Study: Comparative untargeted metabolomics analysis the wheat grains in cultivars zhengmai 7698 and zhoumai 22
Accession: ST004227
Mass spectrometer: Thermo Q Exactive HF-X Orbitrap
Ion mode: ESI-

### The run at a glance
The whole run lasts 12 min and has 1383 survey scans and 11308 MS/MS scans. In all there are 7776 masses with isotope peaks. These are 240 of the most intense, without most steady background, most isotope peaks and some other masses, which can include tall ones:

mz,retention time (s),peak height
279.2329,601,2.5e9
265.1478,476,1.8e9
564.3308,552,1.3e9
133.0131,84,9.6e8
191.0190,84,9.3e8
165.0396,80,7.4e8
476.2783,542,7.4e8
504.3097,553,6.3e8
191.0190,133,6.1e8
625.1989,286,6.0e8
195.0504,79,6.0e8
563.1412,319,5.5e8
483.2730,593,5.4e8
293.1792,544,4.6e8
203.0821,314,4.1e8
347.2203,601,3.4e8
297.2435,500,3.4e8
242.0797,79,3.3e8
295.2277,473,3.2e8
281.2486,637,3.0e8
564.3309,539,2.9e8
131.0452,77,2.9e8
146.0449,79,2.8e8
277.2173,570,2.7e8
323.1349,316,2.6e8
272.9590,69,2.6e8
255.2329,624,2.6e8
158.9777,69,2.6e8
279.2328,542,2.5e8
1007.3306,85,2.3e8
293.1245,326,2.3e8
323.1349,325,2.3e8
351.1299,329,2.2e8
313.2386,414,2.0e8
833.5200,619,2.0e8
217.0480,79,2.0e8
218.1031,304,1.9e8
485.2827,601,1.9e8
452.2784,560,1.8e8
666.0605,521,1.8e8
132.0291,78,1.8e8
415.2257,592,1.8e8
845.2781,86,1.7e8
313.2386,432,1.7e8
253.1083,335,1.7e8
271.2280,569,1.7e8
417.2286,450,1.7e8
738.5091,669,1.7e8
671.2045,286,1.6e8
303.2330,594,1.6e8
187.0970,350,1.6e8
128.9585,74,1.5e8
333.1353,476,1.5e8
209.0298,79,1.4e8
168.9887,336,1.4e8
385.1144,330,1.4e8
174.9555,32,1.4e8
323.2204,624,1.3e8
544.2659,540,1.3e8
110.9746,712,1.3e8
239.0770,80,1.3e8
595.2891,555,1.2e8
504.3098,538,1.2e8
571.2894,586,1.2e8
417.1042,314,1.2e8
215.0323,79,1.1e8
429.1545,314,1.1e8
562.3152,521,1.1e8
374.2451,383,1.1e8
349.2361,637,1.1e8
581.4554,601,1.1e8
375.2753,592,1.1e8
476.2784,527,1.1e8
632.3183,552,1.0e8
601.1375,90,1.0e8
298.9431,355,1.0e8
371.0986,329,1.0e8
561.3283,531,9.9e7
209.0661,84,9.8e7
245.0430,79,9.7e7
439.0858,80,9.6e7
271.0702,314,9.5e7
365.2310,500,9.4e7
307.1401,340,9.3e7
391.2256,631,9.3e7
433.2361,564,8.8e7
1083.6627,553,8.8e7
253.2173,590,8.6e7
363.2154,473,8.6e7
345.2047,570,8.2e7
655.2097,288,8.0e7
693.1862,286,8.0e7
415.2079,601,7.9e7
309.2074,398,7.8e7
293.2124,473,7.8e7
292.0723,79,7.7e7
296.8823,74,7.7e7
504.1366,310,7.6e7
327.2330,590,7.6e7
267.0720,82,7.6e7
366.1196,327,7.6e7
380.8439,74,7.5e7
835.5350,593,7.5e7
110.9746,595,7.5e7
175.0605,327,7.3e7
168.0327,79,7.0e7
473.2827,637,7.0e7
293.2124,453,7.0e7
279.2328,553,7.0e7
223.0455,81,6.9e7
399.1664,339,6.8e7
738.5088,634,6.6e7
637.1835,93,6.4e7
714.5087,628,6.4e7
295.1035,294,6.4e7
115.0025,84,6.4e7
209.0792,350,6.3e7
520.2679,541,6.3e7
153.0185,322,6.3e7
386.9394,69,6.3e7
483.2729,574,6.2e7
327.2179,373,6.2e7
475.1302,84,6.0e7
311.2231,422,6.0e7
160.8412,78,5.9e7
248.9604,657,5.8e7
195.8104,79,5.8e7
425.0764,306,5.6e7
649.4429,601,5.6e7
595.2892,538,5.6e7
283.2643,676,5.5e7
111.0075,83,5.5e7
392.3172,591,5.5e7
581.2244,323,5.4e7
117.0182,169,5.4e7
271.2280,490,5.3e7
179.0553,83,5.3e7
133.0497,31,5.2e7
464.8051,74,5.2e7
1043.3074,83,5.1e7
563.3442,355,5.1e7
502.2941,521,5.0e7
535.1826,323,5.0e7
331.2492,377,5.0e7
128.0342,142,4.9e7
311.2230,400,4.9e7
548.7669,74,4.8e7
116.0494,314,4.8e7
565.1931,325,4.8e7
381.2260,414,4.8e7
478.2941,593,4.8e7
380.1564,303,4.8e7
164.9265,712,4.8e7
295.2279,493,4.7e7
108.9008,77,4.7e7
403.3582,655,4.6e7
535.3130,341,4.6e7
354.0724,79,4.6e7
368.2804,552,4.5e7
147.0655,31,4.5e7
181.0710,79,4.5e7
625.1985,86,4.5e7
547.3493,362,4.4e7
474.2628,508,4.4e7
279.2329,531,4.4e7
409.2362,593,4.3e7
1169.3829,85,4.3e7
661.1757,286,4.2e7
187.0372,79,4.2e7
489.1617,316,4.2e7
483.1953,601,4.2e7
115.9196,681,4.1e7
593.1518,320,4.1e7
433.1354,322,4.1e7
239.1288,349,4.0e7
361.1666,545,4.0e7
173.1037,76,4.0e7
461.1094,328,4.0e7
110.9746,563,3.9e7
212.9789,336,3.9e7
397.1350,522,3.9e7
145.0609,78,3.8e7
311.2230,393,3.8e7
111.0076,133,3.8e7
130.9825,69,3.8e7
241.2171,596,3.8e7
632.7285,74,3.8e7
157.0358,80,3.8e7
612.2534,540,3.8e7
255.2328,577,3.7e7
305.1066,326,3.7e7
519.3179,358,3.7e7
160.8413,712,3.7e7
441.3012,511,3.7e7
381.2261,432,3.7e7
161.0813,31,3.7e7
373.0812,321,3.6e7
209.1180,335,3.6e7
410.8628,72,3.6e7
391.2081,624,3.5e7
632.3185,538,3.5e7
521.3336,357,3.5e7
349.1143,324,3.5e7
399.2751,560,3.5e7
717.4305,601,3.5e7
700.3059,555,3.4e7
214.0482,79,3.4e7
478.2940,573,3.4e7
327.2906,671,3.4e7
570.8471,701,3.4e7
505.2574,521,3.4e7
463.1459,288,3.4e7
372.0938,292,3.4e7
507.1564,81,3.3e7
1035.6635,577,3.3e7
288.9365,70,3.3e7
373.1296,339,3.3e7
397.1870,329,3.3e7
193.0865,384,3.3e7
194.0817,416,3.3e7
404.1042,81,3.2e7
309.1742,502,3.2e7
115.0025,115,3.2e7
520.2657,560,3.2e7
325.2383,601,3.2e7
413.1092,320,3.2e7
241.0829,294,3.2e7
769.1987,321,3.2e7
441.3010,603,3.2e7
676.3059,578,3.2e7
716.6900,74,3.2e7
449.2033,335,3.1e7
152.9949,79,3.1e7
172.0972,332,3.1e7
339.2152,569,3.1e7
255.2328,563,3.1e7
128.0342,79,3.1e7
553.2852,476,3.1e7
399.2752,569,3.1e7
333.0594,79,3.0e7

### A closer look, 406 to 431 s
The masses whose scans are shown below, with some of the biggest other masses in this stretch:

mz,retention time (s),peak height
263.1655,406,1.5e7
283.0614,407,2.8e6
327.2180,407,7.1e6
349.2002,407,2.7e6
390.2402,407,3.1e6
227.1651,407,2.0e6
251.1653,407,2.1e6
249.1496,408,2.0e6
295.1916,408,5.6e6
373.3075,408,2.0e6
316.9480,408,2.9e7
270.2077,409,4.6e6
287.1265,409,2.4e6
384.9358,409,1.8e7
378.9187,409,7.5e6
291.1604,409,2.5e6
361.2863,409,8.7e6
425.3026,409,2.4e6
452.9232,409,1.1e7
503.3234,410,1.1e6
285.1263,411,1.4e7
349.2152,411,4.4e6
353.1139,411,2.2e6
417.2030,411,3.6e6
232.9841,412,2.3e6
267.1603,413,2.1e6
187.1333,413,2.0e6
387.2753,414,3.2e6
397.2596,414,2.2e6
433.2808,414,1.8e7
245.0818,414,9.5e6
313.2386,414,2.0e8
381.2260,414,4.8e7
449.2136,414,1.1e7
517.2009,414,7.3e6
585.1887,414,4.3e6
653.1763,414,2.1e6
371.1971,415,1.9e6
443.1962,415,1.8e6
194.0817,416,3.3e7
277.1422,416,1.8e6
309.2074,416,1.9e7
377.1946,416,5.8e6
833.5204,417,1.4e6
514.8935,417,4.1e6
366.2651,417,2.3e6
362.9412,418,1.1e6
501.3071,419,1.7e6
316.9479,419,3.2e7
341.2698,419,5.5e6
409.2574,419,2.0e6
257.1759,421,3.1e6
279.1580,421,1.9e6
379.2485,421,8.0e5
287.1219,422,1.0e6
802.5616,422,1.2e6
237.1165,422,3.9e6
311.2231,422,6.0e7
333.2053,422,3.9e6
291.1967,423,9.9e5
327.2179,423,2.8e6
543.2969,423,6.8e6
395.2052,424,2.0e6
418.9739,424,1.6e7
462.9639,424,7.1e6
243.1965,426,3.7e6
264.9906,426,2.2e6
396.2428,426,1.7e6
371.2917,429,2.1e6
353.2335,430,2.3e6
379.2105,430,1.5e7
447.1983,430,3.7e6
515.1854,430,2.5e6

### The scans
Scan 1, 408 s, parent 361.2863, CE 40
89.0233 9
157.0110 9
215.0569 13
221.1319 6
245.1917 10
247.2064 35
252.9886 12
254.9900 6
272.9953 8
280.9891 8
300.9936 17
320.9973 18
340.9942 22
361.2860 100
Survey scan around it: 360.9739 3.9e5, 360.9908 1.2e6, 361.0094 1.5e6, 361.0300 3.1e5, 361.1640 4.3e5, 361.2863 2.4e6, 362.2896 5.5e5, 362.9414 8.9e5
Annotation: No formula scored well. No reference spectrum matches. The spectrum may be mixed.

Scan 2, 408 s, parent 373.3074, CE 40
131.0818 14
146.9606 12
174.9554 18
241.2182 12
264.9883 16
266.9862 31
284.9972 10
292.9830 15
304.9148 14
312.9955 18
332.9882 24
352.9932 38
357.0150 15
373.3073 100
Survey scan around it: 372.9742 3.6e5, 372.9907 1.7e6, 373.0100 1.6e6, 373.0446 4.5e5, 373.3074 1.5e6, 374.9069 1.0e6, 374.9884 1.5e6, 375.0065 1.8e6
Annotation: No formula scored well. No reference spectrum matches. The spectrum may be mixed.

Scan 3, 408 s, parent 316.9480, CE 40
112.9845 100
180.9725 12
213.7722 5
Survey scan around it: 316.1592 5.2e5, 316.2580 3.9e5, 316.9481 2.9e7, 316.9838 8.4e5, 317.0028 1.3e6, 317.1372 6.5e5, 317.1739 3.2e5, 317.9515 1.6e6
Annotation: Reads as inorganic or metal-containing ion. (p = 0.80)

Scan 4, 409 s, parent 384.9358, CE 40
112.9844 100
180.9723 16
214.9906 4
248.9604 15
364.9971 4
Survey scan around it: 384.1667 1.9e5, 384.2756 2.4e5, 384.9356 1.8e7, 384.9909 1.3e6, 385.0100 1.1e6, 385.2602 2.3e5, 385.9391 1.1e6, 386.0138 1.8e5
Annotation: Reads as salt cluster ion (C6O6F9Na2-). (p = 0.96)

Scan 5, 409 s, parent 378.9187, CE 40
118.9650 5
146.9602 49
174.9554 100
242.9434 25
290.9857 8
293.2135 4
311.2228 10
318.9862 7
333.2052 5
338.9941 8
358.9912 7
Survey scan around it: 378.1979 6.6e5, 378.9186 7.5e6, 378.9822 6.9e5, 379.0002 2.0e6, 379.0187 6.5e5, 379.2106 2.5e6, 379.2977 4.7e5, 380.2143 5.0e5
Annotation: Reads as inorganic or metal-containing ion. (p = 0.80)

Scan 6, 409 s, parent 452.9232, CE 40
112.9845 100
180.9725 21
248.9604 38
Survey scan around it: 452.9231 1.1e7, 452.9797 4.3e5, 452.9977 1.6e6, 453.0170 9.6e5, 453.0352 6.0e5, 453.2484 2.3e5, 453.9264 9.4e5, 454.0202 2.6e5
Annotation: Reads as inorganic or metal-containing ion. (p = 0.80)

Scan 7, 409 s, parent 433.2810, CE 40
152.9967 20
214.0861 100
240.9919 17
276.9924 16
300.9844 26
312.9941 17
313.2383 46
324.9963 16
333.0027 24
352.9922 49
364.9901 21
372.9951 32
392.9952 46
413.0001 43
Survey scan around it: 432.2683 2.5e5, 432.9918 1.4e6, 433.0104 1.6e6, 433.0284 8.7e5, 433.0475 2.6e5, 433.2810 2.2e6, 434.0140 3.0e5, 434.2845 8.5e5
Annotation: Ion formula C22H41O8-; adduct and structure open. This ion alone may not settle the call. Some main peaks are unassigned, so the spectrum may be mixed. The spectrum may be mixed.

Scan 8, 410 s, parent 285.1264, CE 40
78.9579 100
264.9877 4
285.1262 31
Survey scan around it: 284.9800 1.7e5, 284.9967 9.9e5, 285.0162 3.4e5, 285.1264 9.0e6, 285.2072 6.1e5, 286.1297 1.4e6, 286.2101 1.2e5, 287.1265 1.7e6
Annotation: Likely formula C14H23O4P ([M-H]-, ion C14H22O4P-). (p = 0.77). Likely class: Organic phosphoric acids and derivatives.
Annotated peaks:
- m/z 285.1262 C14H22O4P- (precursor)
- m/z 78.9579 O3P-
Ranked candidates for C14H23O4P [M-H]-:
- (4-octylphenyl) dihydrogen phosphate, CCCCCCCCc1ccc(OP(=O)(O)O)cc1 0.09
- (2,4-ditert-butylphenyl) dihydrogen phosphate, CC(C)(C)c1ccc(OP(=O)(O)O)c(C(C)(C)C)c1 0.07
- other 0.84

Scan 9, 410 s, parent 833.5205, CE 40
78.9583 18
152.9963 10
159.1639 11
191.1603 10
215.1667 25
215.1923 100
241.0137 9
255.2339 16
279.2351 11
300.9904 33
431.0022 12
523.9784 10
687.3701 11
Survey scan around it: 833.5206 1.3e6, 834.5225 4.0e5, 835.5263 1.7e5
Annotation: Ion formula C43H78O13P-; adduct and structure open. A better scan would help confirm this.

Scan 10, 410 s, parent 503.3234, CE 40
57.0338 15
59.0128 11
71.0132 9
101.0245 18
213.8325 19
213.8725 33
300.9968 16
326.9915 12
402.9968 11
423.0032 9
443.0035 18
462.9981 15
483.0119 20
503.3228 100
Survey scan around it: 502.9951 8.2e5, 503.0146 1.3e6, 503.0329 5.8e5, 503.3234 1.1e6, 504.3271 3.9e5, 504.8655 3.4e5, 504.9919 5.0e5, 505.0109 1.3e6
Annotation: No formula scored well. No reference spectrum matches. The spectrum may be mixed.

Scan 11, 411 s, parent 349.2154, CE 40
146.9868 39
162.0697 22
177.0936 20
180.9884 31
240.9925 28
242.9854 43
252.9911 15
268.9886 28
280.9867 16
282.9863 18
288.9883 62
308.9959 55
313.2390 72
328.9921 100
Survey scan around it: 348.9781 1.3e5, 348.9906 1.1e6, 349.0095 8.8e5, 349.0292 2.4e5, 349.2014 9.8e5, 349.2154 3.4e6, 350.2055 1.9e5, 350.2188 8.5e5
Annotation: Ion formula C18H34ClO4-; adduct and structure open. This ion alone may not settle the call. The spectrum may be mixed.

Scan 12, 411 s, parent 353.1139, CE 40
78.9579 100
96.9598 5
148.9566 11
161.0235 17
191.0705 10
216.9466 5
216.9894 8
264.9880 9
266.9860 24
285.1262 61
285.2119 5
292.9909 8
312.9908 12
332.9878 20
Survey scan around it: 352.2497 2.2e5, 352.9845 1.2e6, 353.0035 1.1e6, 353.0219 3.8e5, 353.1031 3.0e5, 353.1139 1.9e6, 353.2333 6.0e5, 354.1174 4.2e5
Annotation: Comes out with scan 8, and together they fit one molecule, C14H23O4P, as [M-H]- there and [M-H+HCOONa]- here. The ion is then C15H23NaO6P-.

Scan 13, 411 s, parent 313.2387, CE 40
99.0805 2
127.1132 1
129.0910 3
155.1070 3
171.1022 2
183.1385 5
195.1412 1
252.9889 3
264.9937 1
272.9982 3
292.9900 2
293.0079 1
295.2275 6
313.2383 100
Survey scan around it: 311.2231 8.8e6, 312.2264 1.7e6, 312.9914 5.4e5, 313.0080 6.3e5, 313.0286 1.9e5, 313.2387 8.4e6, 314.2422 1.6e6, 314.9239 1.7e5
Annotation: Ion formula C18H33O4-; adduct and structure open.

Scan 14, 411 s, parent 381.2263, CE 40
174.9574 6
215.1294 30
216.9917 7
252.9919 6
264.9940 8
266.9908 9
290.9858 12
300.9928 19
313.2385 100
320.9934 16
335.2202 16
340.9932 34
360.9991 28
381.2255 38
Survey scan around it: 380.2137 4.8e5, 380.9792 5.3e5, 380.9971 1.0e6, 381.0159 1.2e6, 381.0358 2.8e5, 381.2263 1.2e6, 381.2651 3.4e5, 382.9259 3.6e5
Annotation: Ion formula C19H34NaO6-; adduct and structure open. This ion alone may not settle the call. The spectrum may be mixed.

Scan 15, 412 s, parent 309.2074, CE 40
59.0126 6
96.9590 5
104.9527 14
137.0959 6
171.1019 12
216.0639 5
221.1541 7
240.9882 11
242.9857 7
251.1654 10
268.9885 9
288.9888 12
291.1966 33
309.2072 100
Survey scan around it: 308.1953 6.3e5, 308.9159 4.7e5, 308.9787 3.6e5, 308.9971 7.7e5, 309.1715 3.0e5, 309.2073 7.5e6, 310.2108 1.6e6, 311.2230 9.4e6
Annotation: No formula scored well. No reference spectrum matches.

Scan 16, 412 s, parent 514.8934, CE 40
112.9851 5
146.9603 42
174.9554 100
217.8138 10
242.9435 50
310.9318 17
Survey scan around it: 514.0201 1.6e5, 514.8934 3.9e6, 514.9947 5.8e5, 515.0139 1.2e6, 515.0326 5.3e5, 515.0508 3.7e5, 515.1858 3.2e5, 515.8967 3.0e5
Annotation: Reads as inorganic or metal-containing ion. A better scan would help confirm this. (p = 0.78)

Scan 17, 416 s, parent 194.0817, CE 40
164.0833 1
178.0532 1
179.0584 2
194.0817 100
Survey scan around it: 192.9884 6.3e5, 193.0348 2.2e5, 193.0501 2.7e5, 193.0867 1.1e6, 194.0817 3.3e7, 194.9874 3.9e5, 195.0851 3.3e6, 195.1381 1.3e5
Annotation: Ion formula probably C10H12NO3-. (p = 0.66).
Annotated peaks:
- m/z 194.0817 C10H12NO3- (precursor)
- m/z 179.0584 C9H9NO3-•

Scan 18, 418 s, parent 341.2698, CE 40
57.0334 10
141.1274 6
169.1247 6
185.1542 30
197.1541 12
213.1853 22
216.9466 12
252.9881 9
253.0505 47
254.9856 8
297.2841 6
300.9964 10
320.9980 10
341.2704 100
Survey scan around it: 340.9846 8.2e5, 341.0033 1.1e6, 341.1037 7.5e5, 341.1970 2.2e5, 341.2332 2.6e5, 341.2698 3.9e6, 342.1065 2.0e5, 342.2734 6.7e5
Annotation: No formula scored well. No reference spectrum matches.

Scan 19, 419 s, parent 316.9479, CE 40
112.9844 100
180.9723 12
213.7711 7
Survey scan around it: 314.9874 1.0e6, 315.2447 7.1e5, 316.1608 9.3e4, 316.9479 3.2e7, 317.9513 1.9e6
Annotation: Reads as salt cluster ion (C5HO6F6Na2-). (p = 0.95)

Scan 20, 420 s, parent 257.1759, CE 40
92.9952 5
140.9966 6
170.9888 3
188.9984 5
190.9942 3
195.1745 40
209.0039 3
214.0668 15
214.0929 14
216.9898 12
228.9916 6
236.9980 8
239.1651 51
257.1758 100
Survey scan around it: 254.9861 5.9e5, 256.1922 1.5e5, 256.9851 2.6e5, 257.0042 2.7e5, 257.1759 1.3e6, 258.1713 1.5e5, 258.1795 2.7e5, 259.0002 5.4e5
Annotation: [M-H]- of C14H26O4; a weak lead is Tetradecanedioic acid, O=C(O)CCCCCCCCCCCCC(=O)O or something close to it.

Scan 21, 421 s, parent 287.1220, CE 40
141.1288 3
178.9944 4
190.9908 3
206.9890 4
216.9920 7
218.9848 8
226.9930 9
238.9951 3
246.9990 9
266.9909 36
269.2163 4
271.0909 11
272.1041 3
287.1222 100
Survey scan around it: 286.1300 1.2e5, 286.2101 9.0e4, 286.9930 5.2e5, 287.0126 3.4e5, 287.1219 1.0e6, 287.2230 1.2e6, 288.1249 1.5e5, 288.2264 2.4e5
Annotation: No formula scored well. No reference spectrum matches. The spectrum may be mixed.

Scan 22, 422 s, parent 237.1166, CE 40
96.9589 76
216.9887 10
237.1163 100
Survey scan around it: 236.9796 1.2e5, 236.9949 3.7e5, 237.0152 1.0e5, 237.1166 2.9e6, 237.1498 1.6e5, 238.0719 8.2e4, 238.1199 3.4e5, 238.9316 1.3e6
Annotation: Likely formula C10H22O4S ([M-H]-, ion C10H21O4S-). (p = 0.99).
Annotated peaks:
- m/z 237.1163 C10H21O4S- (precursor)
- m/z 96.9589 HO4S-
Ranked candidates for C10H22O4S [M-H]-:
- decyl hydrogen sulfate, CCCCCCCCCCOS(=O)(=O)O 0.24
- decan-2-yl hydrogen sulfate, CCCCCCCCC(C)OS(=O)(=O)O 0.03
- other 0.73

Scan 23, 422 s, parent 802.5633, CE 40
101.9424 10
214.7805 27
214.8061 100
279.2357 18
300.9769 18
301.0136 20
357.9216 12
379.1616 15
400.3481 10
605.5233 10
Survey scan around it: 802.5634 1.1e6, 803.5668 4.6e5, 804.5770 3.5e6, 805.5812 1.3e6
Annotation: Ion formula C43H81NO10P-; adduct and structure open. A better scan would help confirm this. Some main peaks are unassigned, so the spectrum may be mixed.

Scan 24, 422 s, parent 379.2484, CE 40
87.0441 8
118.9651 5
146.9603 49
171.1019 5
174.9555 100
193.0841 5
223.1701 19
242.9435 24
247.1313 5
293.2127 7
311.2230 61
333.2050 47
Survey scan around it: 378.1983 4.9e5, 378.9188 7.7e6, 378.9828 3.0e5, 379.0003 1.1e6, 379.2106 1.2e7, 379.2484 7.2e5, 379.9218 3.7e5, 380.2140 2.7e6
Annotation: Neutral losses: C2H6O to 333.2050. No formula scored well. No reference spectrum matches. The spectrum may be mixed.

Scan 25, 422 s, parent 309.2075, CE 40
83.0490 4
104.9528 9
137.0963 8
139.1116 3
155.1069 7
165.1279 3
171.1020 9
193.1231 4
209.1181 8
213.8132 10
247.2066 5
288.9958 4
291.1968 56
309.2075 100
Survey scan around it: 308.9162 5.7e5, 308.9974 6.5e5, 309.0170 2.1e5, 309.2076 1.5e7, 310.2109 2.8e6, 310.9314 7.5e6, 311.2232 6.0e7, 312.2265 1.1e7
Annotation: No formula scored well. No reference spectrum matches.

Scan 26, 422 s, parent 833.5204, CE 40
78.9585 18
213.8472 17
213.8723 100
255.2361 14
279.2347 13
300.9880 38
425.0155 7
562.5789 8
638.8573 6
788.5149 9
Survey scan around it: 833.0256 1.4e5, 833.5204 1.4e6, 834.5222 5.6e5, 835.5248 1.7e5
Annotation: Ion formula C43H78O13P-; adduct and structure open. A better scan would help confirm this. Some main peaks are unassigned, so the spectrum may be mixed.

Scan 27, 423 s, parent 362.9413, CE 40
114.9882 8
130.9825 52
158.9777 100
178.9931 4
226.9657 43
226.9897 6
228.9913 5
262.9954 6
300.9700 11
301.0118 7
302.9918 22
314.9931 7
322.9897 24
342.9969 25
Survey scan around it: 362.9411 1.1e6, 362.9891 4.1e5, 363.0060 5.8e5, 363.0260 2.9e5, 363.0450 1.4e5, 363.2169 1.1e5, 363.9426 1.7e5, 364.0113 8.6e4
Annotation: Reads as inorganic or metal-containing ion. (p = 0.80) The spectrum may be mixed.

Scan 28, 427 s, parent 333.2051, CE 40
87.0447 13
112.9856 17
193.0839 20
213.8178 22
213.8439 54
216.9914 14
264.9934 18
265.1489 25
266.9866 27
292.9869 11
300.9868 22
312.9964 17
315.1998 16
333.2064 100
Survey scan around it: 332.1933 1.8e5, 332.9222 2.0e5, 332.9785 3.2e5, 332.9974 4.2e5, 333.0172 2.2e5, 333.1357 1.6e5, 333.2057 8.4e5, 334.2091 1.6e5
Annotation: No formula scored well. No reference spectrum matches. The spectrum may be mixed.

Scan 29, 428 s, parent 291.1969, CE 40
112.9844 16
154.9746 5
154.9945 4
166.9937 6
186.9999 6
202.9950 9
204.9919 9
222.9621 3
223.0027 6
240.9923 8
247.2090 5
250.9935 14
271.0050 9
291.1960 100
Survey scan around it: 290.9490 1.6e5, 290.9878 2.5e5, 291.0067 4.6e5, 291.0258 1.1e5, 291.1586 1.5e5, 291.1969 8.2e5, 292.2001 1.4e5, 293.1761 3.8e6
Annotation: Ion formula C18H27O3-; adduct and structure open. This ion alone may not settle the call. The spectrum may be mixed.

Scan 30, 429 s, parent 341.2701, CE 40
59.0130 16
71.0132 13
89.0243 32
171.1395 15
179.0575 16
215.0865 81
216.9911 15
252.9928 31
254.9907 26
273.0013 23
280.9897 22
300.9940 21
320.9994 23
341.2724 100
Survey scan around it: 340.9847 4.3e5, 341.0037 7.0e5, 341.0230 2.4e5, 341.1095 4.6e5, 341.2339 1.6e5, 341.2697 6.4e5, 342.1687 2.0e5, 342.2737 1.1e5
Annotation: No formula scored well. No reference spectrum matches. The spectrum may be mixed.

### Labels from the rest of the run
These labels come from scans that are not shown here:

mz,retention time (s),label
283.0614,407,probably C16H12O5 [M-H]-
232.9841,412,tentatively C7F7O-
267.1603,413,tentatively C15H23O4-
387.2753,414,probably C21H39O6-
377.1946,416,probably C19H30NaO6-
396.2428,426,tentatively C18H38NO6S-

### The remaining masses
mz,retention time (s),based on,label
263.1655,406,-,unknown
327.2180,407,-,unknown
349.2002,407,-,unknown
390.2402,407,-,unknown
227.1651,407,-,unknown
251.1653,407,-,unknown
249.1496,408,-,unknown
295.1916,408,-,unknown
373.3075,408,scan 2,unknown
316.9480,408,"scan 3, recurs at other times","probably an inorganic or metal-containing ion (perhaps background, or a peak's tail)"
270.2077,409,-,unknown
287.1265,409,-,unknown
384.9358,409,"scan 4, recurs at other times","probably a salt cluster ion (perhaps background, or a peak's tail)"
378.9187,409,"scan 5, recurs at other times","probably an inorganic or metal-containing ion (perhaps background, or a peak's tail)"
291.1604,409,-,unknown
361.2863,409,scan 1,unknown
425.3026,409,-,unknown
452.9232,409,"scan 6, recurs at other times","probably an inorganic or metal-containing ion (perhaps background, or a peak's tail)"
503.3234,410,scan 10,unknown
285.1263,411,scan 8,probably C14H23O4P [M-H]-
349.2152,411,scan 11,probably C18H34ClO4- (the spectrum may be mixed)
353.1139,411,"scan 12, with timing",probably [M-H+HCOONa]- of the molecule that gives 285.1263 (C14H23O4P)
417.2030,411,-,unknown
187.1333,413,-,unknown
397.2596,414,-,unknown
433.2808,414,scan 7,probably C22H41O8- (the spectrum may be mixed)
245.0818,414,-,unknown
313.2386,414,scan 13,probably C18H33O4-
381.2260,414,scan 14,probably C19H34NaO6- (the spectrum may be mixed)
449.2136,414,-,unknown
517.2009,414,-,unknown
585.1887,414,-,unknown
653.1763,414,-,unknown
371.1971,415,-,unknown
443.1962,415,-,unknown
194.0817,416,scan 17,tentatively C10H12NO3-
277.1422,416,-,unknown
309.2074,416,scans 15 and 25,unknown
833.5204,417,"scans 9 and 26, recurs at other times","probably C43H78O13P- (perhaps background, or a peak's tail)"
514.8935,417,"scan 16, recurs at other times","probably an inorganic or metal-containing ion (perhaps background, or a peak's tail)"
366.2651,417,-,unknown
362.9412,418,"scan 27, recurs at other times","probably an inorganic or metal-containing ion (perhaps background, or a peak's tail)"
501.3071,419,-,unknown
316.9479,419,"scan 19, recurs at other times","probably a salt cluster ion (perhaps background, or a peak's tail)"
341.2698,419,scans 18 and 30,unknown
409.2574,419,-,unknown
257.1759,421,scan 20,"tentatively Tetradecanedioic acid or an isomer, C14H26O4 [M-H]-"
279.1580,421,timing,probably [M+Na-2H]- of the molecule that gives 257.1759 (tentatively Tetradecanedioic acid or an isomer)
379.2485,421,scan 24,unknown
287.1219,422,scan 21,unknown
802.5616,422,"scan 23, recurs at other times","probably C43H81NO10P- (the spectrum may be mixed) (perhaps background, or a peak's tail)"
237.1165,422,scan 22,probably C10H22O4S [M-H]-
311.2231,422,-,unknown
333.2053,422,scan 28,unknown
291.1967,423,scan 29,probably C18H27O3- (the spectrum may be mixed)
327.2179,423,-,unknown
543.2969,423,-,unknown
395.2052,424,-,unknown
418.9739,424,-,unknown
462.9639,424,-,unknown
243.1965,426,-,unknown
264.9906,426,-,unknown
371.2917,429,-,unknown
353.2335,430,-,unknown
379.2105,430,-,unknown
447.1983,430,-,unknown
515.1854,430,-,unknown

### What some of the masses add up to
- At 411 s, 2 masses probably come from one molecule, C14H23O4P: 285.1263 [M-H]- and 353.1139 [M-H+HCOONa]-.
- At 421 s, 2 masses probably come from one molecule, tentatively Tetradecanedioic acid or an isomer (C14H26O4): 257.1759 [M-H]- and 279.1580 [M+Na-2H]-.